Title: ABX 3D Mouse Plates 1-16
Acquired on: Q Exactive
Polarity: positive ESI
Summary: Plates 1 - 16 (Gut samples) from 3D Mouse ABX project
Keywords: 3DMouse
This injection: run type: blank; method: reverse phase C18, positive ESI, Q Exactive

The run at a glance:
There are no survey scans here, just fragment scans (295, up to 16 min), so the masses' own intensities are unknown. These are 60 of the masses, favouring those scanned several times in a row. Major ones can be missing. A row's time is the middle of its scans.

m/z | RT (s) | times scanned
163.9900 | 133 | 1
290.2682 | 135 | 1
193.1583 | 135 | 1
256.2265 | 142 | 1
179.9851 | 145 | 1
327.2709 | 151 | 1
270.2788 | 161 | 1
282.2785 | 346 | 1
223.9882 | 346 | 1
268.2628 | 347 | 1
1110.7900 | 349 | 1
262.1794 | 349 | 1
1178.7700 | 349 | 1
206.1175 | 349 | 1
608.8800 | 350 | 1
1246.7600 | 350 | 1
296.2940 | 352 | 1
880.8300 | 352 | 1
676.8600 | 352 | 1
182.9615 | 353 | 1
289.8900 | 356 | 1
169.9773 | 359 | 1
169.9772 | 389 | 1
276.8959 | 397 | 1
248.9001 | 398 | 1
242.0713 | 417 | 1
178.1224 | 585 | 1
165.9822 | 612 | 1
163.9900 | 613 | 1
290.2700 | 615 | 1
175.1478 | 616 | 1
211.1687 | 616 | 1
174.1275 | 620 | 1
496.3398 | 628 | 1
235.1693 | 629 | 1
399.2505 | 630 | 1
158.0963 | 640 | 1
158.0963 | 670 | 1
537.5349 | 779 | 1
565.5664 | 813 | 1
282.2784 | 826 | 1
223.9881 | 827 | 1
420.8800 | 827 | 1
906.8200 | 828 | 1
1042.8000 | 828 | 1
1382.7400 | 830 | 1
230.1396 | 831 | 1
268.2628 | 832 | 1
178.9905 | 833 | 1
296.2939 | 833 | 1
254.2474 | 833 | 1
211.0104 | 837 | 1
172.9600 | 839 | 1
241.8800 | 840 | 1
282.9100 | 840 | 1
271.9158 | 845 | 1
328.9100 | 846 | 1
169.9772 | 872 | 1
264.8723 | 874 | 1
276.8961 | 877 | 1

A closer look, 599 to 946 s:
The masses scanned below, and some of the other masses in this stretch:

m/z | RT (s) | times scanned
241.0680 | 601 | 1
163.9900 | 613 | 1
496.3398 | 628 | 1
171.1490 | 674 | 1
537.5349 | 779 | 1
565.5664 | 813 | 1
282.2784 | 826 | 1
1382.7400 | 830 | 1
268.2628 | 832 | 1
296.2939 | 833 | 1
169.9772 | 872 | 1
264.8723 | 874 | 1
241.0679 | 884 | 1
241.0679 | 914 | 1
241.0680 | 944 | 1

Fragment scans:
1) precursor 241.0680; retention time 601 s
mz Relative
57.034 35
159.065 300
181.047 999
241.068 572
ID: [M+Na]+ of C9H14O6: triacetin, CC(=O)OCC(COC(C)=O)OC(C)=O, or an isomer much like it. Estimated probability 0.96.
Structure candidates for C9H14O6 [M+Na]+, most likely first:
- 0.47 triacetin, CC(=O)OCC(COC(C)=O)OC(C)=O
- 0.53 not listed
Assigned peaks:
- 159.065 C7H11O4+ loss of C2H3NaO2
- 181.047 C7H10NaO4+ loss of C2H4O2
- 241.068 C9H14NaO6+ (precursor)

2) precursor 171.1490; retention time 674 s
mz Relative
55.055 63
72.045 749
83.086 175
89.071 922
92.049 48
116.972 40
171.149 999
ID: Likely formula C9H18N2O ([M+H]+, ion C9H19N2O+). Estimated probability 0.90.
Structure candidates for C9H18N2O [M+H]+, most likely first:
- 0.14 3-Cyclohexyl-1,1-dimethylurea, CN(C)C(=O)NC1CCCCC1
- 0.86 not listed
Assigned peaks:
- 55.055 C4H7+ loss of C5H12N2O
- 72.045 C3H6NO+ loss of C6H13N
- 83.086 C6H11+ loss of C3H8N2O
- 89.071 C3H9N2O+ loss of C6H10
- 92.049 C6H6N+
- 171.149 C9H19N2O+ (precursor)

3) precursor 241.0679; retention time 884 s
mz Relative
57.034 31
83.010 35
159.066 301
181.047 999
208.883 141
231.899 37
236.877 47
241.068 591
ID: [M+Na]+ of C9H14O6: triacetin, CC(=O)OCC(COC(C)=O)OC(C)=O, or an isomer much like it. Estimated probability 0.95.
Structure candidates for C9H14O6 [M+Na]+, most likely first:
- 0.45 triacetin, CC(=O)OCC(COC(C)=O)OC(C)=O
- 0.55 not listed
Assigned peaks:
- 159.066 C7H11O4+ loss of C2H3NaO2
- 181.047 C7H10NaO4+ loss of C2H4O2
- 241.068 C9H14NaO6+ (precursor)

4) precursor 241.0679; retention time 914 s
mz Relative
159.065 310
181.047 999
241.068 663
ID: [M+Na]+ of C9H14O6: triacetin, CC(=O)OCC(COC(C)=O)OC(C)=O, or an isomer much like it. Estimated probability 0.96.
Structure candidates for C9H14O6 [M+Na]+, most likely first:
- 0.45 triacetin, CC(=O)OCC(COC(C)=O)OC(C)=O
- 0.55 not listed
Assigned peaks:
- 159.065 C7H11O4+ loss of C2H3NaO2
- 181.047 C7H10NaO4+ loss of C2H4O2
- 241.068 C9H14NaO6+ (precursor)

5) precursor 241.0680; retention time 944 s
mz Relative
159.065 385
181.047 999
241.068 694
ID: [M+Na]+ of C9H14O6: triacetin, CC(=O)OCC(COC(C)=O)OC(C)=O, or an isomer much like it. Estimated probability 0.96.
Structure candidates for C9H14O6 [M+Na]+, most likely first:
- 0.45 triacetin, CC(=O)OCC(COC(C)=O)OC(C)=O
- 0.55 not listed
Assigned peaks:
- 159.065 C7H11O4+ loss of C2H3NaO2
- 181.047 C7H10NaO4+ loss of C2H4O2
- 241.068 C9H14NaO6+ (precursor)

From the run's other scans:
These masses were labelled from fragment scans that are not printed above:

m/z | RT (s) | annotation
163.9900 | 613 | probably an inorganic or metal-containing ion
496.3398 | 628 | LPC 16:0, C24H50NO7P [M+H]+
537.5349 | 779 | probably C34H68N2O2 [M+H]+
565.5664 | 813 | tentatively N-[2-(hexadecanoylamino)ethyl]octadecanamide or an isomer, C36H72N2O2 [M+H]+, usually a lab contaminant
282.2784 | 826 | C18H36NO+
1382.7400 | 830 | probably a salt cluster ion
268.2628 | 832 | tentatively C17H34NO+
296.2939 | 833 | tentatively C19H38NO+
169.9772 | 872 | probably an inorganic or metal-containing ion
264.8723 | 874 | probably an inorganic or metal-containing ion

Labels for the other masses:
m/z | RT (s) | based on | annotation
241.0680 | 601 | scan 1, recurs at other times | triacetin or an isomer, C9H14O6 [M+Na]+ (perhaps background, or a peak's tail)
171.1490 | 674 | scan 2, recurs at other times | probably C9H18N2O [M+H]+ (perhaps background, or a peak's tail)
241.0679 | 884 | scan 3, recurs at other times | triacetin or an isomer, C9H14O6 [M+Na]+ (perhaps background, or a peak's tail)
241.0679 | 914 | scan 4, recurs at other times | triacetin or an isomer, C9H14O6 [M+Na]+ (perhaps background, or a peak's tail)
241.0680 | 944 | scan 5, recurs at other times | triacetin or an isomer, C9H14O6 [M+Na]+ (perhaps background, or a peak's tail)